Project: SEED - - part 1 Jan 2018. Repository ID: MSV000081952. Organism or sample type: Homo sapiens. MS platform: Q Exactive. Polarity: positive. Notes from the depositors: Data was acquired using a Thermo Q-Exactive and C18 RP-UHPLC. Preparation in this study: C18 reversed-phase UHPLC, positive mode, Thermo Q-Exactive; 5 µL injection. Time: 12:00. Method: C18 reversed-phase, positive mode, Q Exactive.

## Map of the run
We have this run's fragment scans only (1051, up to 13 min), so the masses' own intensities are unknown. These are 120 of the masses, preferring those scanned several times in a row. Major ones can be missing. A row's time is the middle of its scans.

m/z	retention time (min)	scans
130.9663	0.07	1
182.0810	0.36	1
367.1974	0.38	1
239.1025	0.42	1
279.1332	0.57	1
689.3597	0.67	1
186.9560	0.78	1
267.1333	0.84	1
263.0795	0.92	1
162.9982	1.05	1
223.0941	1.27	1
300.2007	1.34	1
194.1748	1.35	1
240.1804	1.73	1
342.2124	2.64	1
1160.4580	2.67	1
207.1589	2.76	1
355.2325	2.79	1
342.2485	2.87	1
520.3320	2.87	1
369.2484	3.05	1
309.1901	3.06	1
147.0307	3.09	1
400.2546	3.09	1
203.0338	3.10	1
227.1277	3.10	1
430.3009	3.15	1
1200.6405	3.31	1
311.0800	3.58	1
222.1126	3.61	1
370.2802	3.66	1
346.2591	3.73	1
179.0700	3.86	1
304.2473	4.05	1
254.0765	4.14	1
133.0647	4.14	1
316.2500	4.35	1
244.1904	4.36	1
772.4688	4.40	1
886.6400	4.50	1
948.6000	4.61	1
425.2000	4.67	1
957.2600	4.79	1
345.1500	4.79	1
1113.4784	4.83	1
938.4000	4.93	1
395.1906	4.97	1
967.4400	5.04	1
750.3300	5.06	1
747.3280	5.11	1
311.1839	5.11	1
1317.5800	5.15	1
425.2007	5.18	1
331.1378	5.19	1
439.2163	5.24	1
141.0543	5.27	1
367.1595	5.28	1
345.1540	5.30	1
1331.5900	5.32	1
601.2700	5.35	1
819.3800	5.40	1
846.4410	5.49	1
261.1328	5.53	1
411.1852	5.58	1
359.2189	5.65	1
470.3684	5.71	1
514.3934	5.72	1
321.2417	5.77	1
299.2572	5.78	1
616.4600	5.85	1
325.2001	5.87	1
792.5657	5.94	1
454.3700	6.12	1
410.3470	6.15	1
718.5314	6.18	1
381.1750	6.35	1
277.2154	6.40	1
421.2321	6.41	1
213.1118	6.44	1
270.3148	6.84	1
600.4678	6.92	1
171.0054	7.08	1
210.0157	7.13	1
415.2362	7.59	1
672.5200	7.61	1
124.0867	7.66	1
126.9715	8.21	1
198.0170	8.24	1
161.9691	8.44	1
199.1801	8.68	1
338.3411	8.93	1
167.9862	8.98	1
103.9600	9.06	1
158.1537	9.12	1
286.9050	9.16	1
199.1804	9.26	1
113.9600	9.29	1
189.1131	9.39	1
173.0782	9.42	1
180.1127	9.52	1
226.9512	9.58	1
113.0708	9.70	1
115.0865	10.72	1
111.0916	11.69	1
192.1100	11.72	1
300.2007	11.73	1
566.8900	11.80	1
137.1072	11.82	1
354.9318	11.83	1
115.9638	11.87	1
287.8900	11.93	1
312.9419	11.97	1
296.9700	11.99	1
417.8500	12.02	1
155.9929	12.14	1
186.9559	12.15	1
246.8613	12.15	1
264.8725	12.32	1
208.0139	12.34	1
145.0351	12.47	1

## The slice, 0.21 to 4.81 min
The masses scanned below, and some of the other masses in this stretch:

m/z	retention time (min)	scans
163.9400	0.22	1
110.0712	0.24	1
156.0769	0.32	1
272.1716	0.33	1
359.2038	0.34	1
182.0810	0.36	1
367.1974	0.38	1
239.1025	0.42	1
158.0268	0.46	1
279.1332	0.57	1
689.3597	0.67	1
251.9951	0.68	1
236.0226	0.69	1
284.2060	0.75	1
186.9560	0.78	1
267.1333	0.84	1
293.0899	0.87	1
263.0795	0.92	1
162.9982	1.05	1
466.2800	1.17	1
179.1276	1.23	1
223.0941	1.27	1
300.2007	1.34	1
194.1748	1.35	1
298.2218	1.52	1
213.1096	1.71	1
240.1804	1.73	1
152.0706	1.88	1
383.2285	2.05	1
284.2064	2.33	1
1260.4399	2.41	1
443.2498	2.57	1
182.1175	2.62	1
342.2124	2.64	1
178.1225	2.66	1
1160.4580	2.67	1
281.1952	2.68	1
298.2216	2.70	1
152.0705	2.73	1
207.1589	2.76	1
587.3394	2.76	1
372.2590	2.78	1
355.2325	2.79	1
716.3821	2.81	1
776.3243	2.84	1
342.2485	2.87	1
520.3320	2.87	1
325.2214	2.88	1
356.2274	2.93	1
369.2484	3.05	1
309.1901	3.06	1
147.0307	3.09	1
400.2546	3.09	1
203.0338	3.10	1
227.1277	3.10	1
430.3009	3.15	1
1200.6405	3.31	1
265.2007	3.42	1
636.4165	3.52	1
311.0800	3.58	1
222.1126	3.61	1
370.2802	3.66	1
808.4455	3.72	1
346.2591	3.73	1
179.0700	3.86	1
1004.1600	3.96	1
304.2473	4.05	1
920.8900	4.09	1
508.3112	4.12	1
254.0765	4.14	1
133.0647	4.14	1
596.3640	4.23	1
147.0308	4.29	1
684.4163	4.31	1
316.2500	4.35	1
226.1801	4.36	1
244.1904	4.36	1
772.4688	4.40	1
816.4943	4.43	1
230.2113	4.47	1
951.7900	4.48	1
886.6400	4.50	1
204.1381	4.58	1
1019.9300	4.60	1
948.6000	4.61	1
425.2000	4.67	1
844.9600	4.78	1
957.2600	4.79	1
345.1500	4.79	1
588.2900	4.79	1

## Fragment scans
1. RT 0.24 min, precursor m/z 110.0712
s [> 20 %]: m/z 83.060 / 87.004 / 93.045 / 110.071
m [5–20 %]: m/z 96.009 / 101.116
Likely formula C5H7N3 ([M+H]+, ion C5H8N3+).
Annotated peaks: 83.060 C4H7N2+ (HCN lost); 93.045 C5H5N2+ (NH3 lost); 110.071 C5H8N3+ (precursor)

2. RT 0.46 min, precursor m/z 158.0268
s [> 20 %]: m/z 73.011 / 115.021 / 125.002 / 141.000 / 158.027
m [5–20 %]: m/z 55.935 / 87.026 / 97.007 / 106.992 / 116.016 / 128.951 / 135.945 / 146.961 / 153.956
Composition C6H8NO2S+; not identified further.
Annotated peaks: 73.011 C3H5S+ (C3H3NO2 lost); 87.026 C4H7S+ (C2HNO2 lost); 115.021 C5H7OS+ (HNCO lost); 116.016 C4H6NOS+ (C2H2O lost); 141.000 C6H5O2S+ (NH3 lost); 158.027 C6H8NO2S+ (precursor)

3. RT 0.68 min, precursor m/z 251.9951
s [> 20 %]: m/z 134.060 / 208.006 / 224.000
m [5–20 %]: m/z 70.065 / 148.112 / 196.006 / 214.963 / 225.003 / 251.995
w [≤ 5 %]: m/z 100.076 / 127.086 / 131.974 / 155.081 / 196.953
Mass differences fit CO to 224.000, CO2 to 208.006. Ranked ion formulas (unconfirmed): C10H6NO5S+, score 0.15. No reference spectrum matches.

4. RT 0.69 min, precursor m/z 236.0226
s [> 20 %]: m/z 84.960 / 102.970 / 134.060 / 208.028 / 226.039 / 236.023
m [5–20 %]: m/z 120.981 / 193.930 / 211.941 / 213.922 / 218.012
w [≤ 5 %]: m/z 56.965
Mass differences fit H2O to 218.012, CO to 208.028. Ranked ion formulas (unconfirmed): C8H12ClNO3P+, score 0.14. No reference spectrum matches.

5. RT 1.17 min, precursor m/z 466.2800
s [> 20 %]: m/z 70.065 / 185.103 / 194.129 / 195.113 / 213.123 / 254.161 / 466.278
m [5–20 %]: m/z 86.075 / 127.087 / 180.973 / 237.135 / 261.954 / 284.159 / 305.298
Likely formula C21H35N7O5 ([M+H]+, ion C21H36N7O5+).
Annotated peaks: 70.065 C4H8N+; 127.087 C6H11N2O+; 185.103 C7H13N4O2+; 194.129 C10H16N3O+; 195.113 C10H15N2O2+; 213.123 C10H17N2O3+; 237.135 C11H17N4O2+; 254.161 C11H20N5O2+; 284.159 C13H22N3O4+ (C8H14N4O lost); 466.278 C21H36N7O5+ (precursor)
Chance of each structure for C21H35N7O5 [M+H]+: N=C(N)NCCCC(NC(=O)C1CCCN1)C(=O)N1CCCC1C(=O)N1CCCC1C(=O)O (in silico) (0.19); N=C(N)NCCCC(N)C(=O)N1CCCC1C(=O)N1CCCC1C(=O)N1CCCC1C(=O)O (in silico) (0.03); something else (0.78)

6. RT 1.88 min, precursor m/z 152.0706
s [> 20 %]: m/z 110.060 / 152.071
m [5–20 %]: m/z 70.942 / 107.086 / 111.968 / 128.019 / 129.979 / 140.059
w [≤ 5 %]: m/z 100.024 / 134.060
Likely formula C8H9NO2 ([M+H]+, ion C8H10NO2+).
Annotated peaks: 110.060 C6H8NO+ (C2H2O lost); 152.071 C8H10NO2+ (precursor)
Chance of each structure for C8H9NO2 [M+H]+: Acetaminophen, CC(=O)Nc1ccc(O)cc1 (0.35); 2-Acetamidophenol, CC(=O)Nc1ccccc1O (0.05); something else (0.60)

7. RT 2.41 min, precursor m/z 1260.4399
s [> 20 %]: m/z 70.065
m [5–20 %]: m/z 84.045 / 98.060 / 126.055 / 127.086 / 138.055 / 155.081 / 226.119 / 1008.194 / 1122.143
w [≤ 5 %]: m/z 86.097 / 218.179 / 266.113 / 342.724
Fragments with one fitting formula: 155.081 C7H11N2O2+, 126.055 C6H8NO2+, 98.060 C5H8NO+, 84.045 C4H6NO+, 70.065 C4H8N+. Often a marker: 70.065 (proline immonium); isomers are possible. Formula: undetermined. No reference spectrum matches.

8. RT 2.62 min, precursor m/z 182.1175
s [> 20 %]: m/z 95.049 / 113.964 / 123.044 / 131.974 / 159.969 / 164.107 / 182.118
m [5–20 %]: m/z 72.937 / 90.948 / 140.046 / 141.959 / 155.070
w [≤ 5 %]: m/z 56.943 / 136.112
Best ion formula, uncertain: C10H16NO2+. Much of the strong signal is not assigned to this ion.

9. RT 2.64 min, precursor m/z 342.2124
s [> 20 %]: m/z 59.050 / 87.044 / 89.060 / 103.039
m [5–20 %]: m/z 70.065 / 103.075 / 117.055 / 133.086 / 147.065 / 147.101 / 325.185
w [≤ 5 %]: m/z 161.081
Likely formula C14H28O8 ([M+NH4]+, ion C14H32NO8+).
Annotated peaks: 59.050 C3H7O+; 87.044 C4H7O2+; 89.060 C4H9O2+; 103.039 C4H7O3+; 103.075 C5H11O2+; 117.055 C5H9O3+; 133.086 C6H13O3+; 147.065 C6H11O4+; 147.101 C7H15O3+ (C7H17NO5 lost); 325.185 C14H29O8+ (NH3 lost)
Chance of each structure for C14H28O8 [M+NH4]+: COCCOCCOCCOCCOCCOCC(=O)OC (0.19); formylmethyl hexaethylene glycol, O=CCOCCOCCOCCOCCOCCOCCO (0.04); COC(=O)CCOCCOCCOCCOCCOCCO (0.04); something else (0.73)

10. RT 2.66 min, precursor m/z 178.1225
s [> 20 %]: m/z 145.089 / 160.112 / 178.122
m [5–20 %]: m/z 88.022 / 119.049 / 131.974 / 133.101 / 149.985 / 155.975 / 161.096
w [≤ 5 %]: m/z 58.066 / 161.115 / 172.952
Likely formula C11H15NO ([M+H]+, ion C11H16NO+). Likely class: Organooxygen compounds.
Annotated peaks: 119.049 C8H7O+ (C3H9N lost); 133.101 C10H13+ (CH3NO lost); 145.089 C10H11N+•; 160.112 C11H14N+ (H2O lost); 161.096 C11H13O+ (NH3 lost); 178.122 C11H16NO+ (precursor)

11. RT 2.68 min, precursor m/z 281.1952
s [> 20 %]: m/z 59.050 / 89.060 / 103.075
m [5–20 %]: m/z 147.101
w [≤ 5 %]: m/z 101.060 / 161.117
Level 3: related to the [M+H]+ ion of 2,5,8,11,14-Pentaoxahexadecan-16-ol, COCCOCCOCCOCCOCCO, with +C2H4 (+28.0313 Da). Ion C13H29O6+, neutral C13H28O6. The scaffold is a hypothesis.
Annotated peaks: 59.050 C3H7O+; 89.060 C4H9O2+ (C9H20O4 lost); 103.075 C5H11O2+ (C8H18O4 lost); 147.101 C7H15O3+ (C6H14O3 lost); 161.117 C8H17O3+ (C5H12O3 lost)

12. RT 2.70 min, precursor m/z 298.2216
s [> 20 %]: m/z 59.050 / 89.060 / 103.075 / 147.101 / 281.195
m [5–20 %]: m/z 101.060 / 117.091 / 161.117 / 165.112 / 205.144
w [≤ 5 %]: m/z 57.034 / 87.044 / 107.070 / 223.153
Appears at about the same time as scan 11, and the two masses fit one molecule, C13H28O6, as [M+H]+ there and [M+NH4]+ here. The ion is then C13H32NO6+.
Annotated peaks: 59.050 C3H7O+; 89.060 C4H9O2+; 101.060 C5H9O2+; 103.075 C5H11O2+; 117.091 C6H13O2+; 147.101 C7H15O3+; 161.117 C8H17O3+; 165.112 C7H17O4+ (C6H15NO2 lost); 205.144 C10H21O4+; 223.153 C10H23O5+ (C3H9NO lost); 281.195 C13H29O6+ (NH3 lost)
Chance of each structure for C13H28O6 [M+NH4]+: COCCOCCCOCCOCCOCCOC (in silico) (0.09); OCCCOCCCOCCCOCCOCCO (in silico) (0.03); something else (0.88)

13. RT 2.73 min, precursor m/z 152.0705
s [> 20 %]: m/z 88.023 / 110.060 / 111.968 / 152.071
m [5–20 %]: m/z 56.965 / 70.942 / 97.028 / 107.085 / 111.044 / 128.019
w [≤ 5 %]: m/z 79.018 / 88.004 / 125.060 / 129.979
Likely formula C8H9NO2 ([M+H]+, ion C8H10NO2+).
Annotated peaks: 79.018 C5H3O+ (C3H7NO lost); 97.028 C5H5O2+ (C3H5N lost); 110.060 C6H8NO+ (C2H2O lost); 111.044 C6H7O2+ (C2H3N lost); 125.060 C7H9O2+ (HCN lost); 152.071 C8H10NO2+ (precursor)
Chance of each structure for C8H9NO2 [M+H]+: 3-Acetamidophenol, CC(=O)Nc1cccc(O)c1 (0.36); Acetaminophen, CC(=O)Nc1ccc(O)cc1 (0.25); N-[(E)-2-(furan-3-yl)ethenyl]acetamide, CC(=O)NC=Cc1ccoc1 (0.18); something else (0.21)

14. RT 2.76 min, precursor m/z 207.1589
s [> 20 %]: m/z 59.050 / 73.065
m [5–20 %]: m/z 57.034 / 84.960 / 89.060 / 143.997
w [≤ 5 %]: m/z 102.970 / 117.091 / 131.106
Likely formula C10H22O4 ([M+H]+, ion C10H23O4+).
Annotated peaks: 57.034 C3H5O+; 59.050 C3H7O+ (C7H16O3 lost); 73.065 C4H9O+ (C6H14O3 lost); 89.060 C4H9O2+ (C6H14O2 lost)
Chance of each structure for C10H22O4 [M+H]+: 3-[3-(3-methoxypropoxy)propoxy]propan-1-ol, COCCCOCCCOCCCO (0.18); COCC(C)OCC(C)OCC(C)O (0.12); something else (0.70)

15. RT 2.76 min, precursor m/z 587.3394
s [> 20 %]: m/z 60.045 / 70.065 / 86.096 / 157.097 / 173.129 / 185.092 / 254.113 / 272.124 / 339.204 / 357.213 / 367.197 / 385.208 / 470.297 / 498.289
Likely formula C26H46N6O9 ([M+H]+, ion C26H47N6O9+).
Annotated peaks: 60.045 C2H6NO+; 70.065 C4H8N+; 86.096 C5H12N+; 157.097 C7H13N2O2+; 173.129 C8H17N2O2+; 185.092 C8H13N2O3+; 254.113 C11H16N3O4+; 272.124 C11H18N3O5+; 339.204 C18H29NO5+•; 385.208 C17H29N4O6+; 470.297 C22H40N5O6+ (C4H7NO3 lost)

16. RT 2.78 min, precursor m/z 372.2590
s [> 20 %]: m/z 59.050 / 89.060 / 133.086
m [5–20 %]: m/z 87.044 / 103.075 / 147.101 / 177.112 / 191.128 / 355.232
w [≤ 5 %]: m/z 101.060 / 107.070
Likely formula C16H34O8 ([M+NH4]+, ion C16H38NO8+).
Annotated peaks: 59.050 C3H7O+; 87.044 C4H7O2+; 89.060 C4H9O2+; 103.075 C5H11O2+; 133.086 C6H13O3+; 147.101 C7H15O3+; 177.112 C8H17O4+; 191.128 C9H19O4+; 355.232 C16H35O8+ (NH3 lost)
Chance of each structure for C16H34O8 [M+NH4]+: COCCOCCOCCOCCOCCOCCOCCOC (0.08); CC(O)COC(C)COCCOCCOCCOCCOCCO (in silico) (0.06); OCCCOCCOCCOCCOCCOCCOCCCO (0.04); something else (0.82)

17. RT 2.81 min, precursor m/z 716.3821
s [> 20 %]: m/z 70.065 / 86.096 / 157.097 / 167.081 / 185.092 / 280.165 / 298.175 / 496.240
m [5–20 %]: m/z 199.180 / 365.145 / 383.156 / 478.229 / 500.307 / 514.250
Likely formula C31H53N7O12 ([M+H]+, ion C31H54N7O12+).
Annotated peaks: 70.065 C4H8N+; 86.096 C5H12N+; 157.097 C7H13N2O2+; 167.081 C8H11N2O2+; 185.092 C8H13N2O3+; 199.180 C11H23N2O+; 280.165 C14H22N3O3+; 298.175 C14H24N3O4+; 514.250 C22H36N5O9+

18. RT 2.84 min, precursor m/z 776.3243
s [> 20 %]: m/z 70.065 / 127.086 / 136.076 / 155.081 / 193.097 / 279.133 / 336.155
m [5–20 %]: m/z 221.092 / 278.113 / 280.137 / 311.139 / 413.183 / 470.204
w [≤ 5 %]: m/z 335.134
Likely formula C38H45N7O11 ([M+H]+, ion C38H46N7O11+).
Annotated peaks: 70.065 C4H8N+; 127.086 C6H11N2O+; 136.076 C8H10NO+; 155.081 C7H11N2O2+; 193.097 C10H13N2O2+; 221.092 C11H13N2O3+; 278.113 C13H16N3O4+; 279.133 C14H19N2O4+; 311.139 C18H19N2O3+; 336.155 C16H22N3O5+; 413.183 C21H25N4O5+
Chance of each structure for C38H45N7O11 [M+H]+: NCC(=O)NC(Cc1ccc(O)cc1)C(=O)NCC(=O)NC(Cc1ccc(O)cc1)C(=O)NCC(=O)N1CCCC1C(=O)NC(Cc1ccc(O)cc1)C(=O)O (in silico) (0.18); something else (0.82)

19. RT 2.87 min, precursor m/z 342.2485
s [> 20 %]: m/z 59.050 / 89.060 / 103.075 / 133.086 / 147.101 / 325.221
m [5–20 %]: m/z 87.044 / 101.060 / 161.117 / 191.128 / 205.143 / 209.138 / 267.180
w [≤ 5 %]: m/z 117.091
Likely formula C15H32O7 ([M+NH4]+, ion C15H36NO7+).
Annotated peaks: 59.050 C3H7O+; 87.044 C4H7O2+; 89.060 C4H9O2+; 101.060 C5H9O2+; 103.075 C5H11O2+; 133.086 C6H13O3+; 147.101 C7H15O3+; 161.117 C8H17O3+; 209.138 C9H21O5+ (C6H15NO2 lost); 267.180 C12H27O6+ (C3H9NO lost); 325.221 C15H33O7+ (NH3 lost)
Chance of each structure for C15H32O7 [M+NH4]+: CCOCCOCCOCCOCCOCCOCCOC (0.11); COCCOCCCOCCOCCOCCOCCOC (in silico) (0.08); OCCCOCCCOCCCOCCOCCOCCO (in silico) (0.03); something else (0.78)

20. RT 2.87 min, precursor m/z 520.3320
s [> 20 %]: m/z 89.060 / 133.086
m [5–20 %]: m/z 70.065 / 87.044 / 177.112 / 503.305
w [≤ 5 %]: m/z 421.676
Composition C22H50NO12+; not identified further. Likely class: Organooxygen compounds.
Annotated peaks: 87.044 C4H7O2+; 89.060 C4H9O2+; 133.086 C6H13O3+; 177.112 C8H17O4+; 503.305 C22H47O12+ (NH3 lost)

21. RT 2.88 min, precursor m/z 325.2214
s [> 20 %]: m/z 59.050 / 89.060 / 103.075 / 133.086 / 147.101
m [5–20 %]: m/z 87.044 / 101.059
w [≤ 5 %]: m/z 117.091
Appears at about the same time as scan 19, and the two masses fit one molecule, C15H32O7, as [M+NH4]+ there and [M+H]+ here. So this ion is probably C15H33O7+.
Annotated peaks: 59.050 C3H7O+; 87.044 C4H7O2+; 89.060 C4H9O2+; 101.059 C5H9O2+; 103.075 C5H11O2+; 117.091 C6H13O2+; 133.086 C6H13O3+ (C9H20O4 lost); 147.101 C7H15O3+ (C8H18O4 lost)
Chance of each structure for C15H32O7 [M+H]+: OCCCOCCCOCCCOCCOCCOCCO (in silico) (0.06); CCOCCOCCOCCOCCOCCOCCOC (0.05); COCCOCCCOCCOCCOCCOCCOC (in silico) (0.03); something else (0.86)

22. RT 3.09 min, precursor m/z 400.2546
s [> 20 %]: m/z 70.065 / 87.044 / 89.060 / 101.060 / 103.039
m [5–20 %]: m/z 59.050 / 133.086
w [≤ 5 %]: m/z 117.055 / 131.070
Composition C17H38NO9+; not identified further.
Annotated peaks: 59.050 C3H7O+; 87.044 C4H7O2+; 89.060 C4H9O2+; 101.060 C5H9O2+; 103.039 C4H7O3+; 133.086 C6H13O3+

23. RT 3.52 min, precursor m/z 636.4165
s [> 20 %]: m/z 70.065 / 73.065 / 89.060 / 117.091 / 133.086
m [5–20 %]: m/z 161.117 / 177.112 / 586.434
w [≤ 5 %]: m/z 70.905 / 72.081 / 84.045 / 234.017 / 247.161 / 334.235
Composition C28H62NO14+; not identified further.
Annotated peaks: 73.065 C4H9O+; 89.060 C4H9O2+; 117.091 C6H13O2+; 133.086 C6H13O3+; 161.117 C8H17O3+; 177.112 C8H17O4+

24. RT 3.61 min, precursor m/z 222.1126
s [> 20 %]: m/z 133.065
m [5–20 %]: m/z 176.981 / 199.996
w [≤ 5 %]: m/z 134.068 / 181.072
Composition C12H16NO3+; not identified further.
Annotated peaks: 133.065 C9H9O+ (C3H7NO2 lost)

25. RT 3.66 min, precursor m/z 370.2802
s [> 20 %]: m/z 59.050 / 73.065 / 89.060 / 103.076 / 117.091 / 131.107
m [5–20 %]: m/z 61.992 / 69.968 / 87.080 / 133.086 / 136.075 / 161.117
Likely formula C17H36O7 ([M+NH4]+, ion C17H40NO7+). Likely class: Organooxygen compounds.
Annotated peaks: 59.050 C3H7O+; 73.065 C4H9O+; 87.080 C5H11O+; 89.060 C4H9O2+; 103.076 C5H11O2+; 117.091 C6H13O2+; 131.107 C7H15O2+; 133.086 C6H13O3+; 161.117 C8H17O3+
Chance of each structure for C17H36O7 [M+NH4]+: CCCOCCOCCOCCOCCOCCOCCOCC (0.13); something else (0.87)

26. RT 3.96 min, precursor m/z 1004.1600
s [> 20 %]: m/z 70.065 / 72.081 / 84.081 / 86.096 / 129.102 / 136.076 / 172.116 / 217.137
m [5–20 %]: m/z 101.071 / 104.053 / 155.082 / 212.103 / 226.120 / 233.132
Fragments with one fitting formula: 136.076 C8H10NO+, 129.102 C6H13N2O+, 101.071 C4H9N2O+, 86.096 C5H12N+, 84.081 C5H10N+, 72.081 C4H10N+, 70.065 C4H8N+. Often a marker: 136.076 (tyrosine immonium), 86.096 (leucine or isoleucine immonium), 84.081 (lysine or pipecolate immonium); isomers are possible. Formula: undetermined. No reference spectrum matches.

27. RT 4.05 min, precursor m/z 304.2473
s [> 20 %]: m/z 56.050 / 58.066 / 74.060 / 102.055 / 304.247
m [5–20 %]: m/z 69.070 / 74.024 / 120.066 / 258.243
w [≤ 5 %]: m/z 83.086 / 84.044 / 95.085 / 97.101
Likely formula C16H33NO4 ([M+H]+, ion C16H34NO4+).
Annotated peaks: 56.050 C3H6N+; 58.066 C3H8N+; 69.070 C5H9+; 74.024 C2H4NO2+; 74.060 C3H8NO+; 97.101 C7H13+; 102.055 C4H8NO2+; 120.066 C4H10NO3+ (C12H24O lost); 258.243 C15H32NO2+ (CH2O2 lost); 304.247 C16H34NO4+ (precursor)

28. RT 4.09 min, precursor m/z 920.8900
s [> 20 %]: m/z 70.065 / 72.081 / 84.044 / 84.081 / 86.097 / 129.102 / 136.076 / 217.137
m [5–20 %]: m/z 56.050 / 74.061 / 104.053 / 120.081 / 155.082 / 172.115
Fragments with one fitting formula: 155.082 C7H11N2O2+, 136.076 C8H10NO+, 129.102 C6H13N2O+, 120.081 C8H10N+, 86.097 C5H12N+, 84.081 C5H10N+, 84.044 C4H6NO+, 74.061 C3H8NO+, 72.081 C4H10N+, 70.065 C4H8N+, 56.050 C3H6N+. Often a marker: 136.076 (tyrosine immonium), 86.097 (leucine or isoleucine immonium), 84.081 (lysine or pipecolate immonium); isomers are possible. Formula: undetermined. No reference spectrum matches.

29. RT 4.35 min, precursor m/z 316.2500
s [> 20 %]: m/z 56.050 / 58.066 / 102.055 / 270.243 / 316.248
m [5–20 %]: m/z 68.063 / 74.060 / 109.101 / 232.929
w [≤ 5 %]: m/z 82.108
Composition C17H34NO4+; not identified further.
Annotated peaks: 56.050 C3H6N+; 58.066 C3H8N+; 74.060 C3H8NO+; 102.055 C4H8NO2+; 109.101 C8H13+; 270.243 C16H32NO2+ (CH2O2 lost); 316.248 C17H34NO4+ (precursor)

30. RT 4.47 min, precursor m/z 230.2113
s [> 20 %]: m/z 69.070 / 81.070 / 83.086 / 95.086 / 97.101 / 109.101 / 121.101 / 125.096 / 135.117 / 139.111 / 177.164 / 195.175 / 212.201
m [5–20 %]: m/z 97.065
Level 3: related to the [M+H]+ ion of a known compound, CCCC(C)CC(CN)CC(=O)O, with +C3H6 (+42.0470 Da). Formula C13H27NO2, [M+H]+. Treat the relationship as a lead only.
Annotated peaks: 69.070 C5H9+ (C8H19NO2 lost); 81.070 C6H9+; 83.086 C6H11+ (C7H17NO2 lost); 95.086 C7H11+; 97.065 C6H9O+; 97.101 C7H13+ (C6H15NO2 lost); 109.101 C8H13+; 121.101 C9H13+; 125.096 C8H13O+; 135.117 C10H15+; 177.164 C13H21+ (2 H2O + NH3 lost); 195.175 C13H23O+ (H2O + NH3 lost); 212.201 C13H26NO+ (H2O lost)

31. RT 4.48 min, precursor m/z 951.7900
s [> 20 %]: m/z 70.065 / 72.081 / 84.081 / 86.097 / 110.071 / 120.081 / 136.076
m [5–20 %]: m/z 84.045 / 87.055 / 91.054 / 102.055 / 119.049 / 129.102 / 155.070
Fragments with one fitting formula: 155.070 C8H11O3+, 136.076 C8H10NO+, 129.102 C6H13N2O+, 120.081 C8H10N+, 110.071 C5H8N3+, 102.055 C4H8NO2+, 91.054 C7H7+, 87.055 C3H7N2O+, 86.097 C5H12N+, 84.081 C5H10N+, 84.045 C4H6NO+, 72.081 C4H10N+, 70.065 C4H8N+. Often a marker: 136.076 (tyrosine immonium), 120.081 (phenylalanine immonium), 110.071 (histidine immonium); isomers are possible. Formula: undetermined. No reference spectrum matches.

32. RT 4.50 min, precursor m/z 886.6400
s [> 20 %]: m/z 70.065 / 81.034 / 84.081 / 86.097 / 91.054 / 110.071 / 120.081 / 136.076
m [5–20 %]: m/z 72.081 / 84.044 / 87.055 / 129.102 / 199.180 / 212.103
Fragments with one fitting formula: 136.076 C8H10NO+, 129.102 C6H13N2O+, 120.081 C8H10N+, 91.054 C7H7+, 87.055 C3H7N2O+, 86.097 C5H12N+, 84.081 C5H10N+, 84.044 C4H6NO+, 81.034 C5H5O+, 72.081 C4H10N+, 70.065 C4H8N+. Often a marker: 136.076 (tyrosine immonium), 120.081 (phenylalanine immonium), 91.054 (benzyl or tropylium); isomers are possible. Formula: undetermined. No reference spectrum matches.

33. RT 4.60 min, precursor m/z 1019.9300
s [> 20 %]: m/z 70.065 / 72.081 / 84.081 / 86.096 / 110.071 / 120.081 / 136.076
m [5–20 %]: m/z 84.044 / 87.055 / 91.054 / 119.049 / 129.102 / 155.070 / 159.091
Fragments with one fitting formula: 159.091 C10H11N2+, 155.070 C8H11O3+, 136.076 C8H10NO+, 129.102 C6H13N2O+, 120.081 C8H10N+, 110.071 C5H8N3+, 91.054 C7H7+, 87.055 C3H7N2O+, 86.096 C5H12N+, 84.081 C5H10N+, 84.044 C4H6NO+, 72.081 C4H10N+, 70.065 C4H8N+. Often a marker: 136.076 (tyrosine immonium), 120.081 (phenylalanine immonium), 110.071 (histidine immonium); isomers are possible. Formula: undetermined. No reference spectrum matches.

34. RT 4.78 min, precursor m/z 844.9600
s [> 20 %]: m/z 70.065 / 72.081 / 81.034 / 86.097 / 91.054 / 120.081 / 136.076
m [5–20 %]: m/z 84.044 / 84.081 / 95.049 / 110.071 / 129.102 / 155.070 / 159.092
Fragments with one fitting formula: 159.092 C10H11N2+, 120.081 C8H10N+, 110.071 C5H8N3+, 91.054 C7H7+, 86.097 C5H12N+, 84.081 C5H10N+, 84.044 C4H6NO+, 81.034 C5H5O+, 72.081 C4H10N+, 70.065 C4H8N+. Often a marker: 159.092 (tryptophan immonium), 120.081 (phenylalanine immonium), 110.071 (histidine immonium); isomers are possible. Formula: undetermined. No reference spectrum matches.

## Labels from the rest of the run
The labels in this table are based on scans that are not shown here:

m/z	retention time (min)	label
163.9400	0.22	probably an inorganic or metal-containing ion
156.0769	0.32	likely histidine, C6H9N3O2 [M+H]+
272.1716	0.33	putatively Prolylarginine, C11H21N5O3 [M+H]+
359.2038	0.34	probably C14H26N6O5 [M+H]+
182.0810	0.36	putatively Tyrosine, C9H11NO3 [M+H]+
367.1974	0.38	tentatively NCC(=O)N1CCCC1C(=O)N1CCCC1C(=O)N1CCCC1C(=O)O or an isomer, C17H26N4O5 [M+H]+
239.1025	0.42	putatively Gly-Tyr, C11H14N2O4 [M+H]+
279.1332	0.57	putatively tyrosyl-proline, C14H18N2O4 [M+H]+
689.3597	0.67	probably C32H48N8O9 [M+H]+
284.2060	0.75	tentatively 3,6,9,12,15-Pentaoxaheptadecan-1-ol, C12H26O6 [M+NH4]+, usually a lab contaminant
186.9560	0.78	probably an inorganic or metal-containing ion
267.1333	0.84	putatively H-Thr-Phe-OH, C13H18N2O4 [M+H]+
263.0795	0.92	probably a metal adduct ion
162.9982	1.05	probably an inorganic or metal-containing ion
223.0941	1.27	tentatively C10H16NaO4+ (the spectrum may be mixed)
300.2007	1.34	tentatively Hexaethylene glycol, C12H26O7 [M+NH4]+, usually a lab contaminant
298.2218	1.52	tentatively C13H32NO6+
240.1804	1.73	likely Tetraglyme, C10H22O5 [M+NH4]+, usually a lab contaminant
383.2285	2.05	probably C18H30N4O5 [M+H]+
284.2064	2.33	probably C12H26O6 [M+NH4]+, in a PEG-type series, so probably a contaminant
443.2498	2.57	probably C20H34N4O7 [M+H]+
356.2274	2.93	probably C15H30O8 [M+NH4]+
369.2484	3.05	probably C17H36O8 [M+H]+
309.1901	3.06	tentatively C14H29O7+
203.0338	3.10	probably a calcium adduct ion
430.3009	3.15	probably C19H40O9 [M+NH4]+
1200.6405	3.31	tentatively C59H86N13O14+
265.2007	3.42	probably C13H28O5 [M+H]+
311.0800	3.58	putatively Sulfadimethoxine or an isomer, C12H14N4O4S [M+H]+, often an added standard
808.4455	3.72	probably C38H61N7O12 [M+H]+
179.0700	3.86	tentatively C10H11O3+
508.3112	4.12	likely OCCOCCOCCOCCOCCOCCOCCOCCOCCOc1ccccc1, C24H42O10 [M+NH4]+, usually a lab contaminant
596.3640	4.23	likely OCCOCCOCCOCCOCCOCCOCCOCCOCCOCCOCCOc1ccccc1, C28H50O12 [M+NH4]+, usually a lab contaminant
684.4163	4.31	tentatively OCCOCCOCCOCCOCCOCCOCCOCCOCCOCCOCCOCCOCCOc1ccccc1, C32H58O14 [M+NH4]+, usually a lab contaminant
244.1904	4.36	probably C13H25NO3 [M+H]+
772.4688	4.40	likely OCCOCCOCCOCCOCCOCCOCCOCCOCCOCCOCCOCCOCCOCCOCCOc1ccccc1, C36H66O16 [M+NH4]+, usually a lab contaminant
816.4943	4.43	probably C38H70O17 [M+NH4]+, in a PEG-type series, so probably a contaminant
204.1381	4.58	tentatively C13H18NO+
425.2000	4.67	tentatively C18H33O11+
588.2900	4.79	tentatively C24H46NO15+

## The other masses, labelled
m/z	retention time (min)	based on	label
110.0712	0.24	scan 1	probably C5H7N3 [M+H]+
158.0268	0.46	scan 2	C6H8NO2S+
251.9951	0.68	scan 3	no label
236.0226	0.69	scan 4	no label
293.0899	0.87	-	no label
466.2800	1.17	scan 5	probably C21H35N7O5 [M+H]+
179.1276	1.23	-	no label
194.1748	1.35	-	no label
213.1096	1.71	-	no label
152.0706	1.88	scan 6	probably C8H9NO2 [M+H]+
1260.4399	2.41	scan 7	no label
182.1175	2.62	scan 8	tentatively C10H16NO2+ (the spectrum may be mixed)
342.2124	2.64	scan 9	probably C14H28O8 [M+NH4]+
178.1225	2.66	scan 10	probably C11H15NO [M+H]+
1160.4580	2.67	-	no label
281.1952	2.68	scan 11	probably C13H28O6 [M+H]+
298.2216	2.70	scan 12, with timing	probably [M+NH4]+ of the molecule that gives 281.1952 (C13H28O6)
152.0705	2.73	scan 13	probably C8H9NO2 [M+H]+
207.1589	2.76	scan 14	probably C10H22O4 [M+H]+
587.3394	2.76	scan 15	probably C26H46N6O9 [M+H]+
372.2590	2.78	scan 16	probably C16H34O8 [M+NH4]+, in a PEG-type series, so probably a contaminant
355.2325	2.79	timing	probably [M+H]+ of the molecule that gives 372.2590 (C16H34O8), in a PEG-type series, so probably a contaminant
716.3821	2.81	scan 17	probably C31H53N7O12 [M+H]+
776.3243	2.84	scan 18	probably C38H45N7O11 [M+H]+
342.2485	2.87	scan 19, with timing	probably [M+NH4]+ of the molecule that gives 325.2214 (C15H32O7)
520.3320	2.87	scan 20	C22H50NO12+, in a PEG-type series, so probably a contaminant
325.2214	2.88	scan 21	probably C15H32O7 [M+H]+
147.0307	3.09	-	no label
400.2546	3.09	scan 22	C17H38NO9+
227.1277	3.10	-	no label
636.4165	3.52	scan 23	C28H62NO14+
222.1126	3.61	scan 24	C12H16NO3+
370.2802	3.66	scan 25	probably C17H36O7 [M+NH4]+
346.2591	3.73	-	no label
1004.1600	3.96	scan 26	no label
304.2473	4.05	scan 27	probably C16H33NO4 [M+H]+
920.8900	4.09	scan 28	no label
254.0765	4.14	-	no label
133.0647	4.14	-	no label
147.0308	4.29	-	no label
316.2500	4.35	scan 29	C17H34NO4+
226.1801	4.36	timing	probably [M+H-H2O]+ of the molecule that gives 244.1904 (C13H25NO3)
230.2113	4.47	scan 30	probably C13H27NO2 [M+H]+
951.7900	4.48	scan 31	no label
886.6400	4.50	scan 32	no label
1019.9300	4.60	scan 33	no label
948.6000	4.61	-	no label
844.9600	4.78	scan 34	no label
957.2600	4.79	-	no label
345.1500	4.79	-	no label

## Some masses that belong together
- At 2.68 min, 2 masses probably come from one molecule, C13H28O6: 281.1952 [M+H]+ and 298.2216 [M+NH4]+.
- At 2.78 min, 2 masses probably come from one molecule, C16H34O8, in a PEG-type series, so probably a contaminant: 372.2590 [M+NH4]+ and 355.2325 [M+H]+.
- At 2.88 min, 2 masses probably come from one molecule, C15H32O7: 325.2214 [M+H]+ and 342.2485 [M+NH4]+.
- At 4.36 min, 2 masses probably come from one molecule, C13H25NO3: 244.1904 [M+H]+ and 226.1801 [M+H-H2O]+.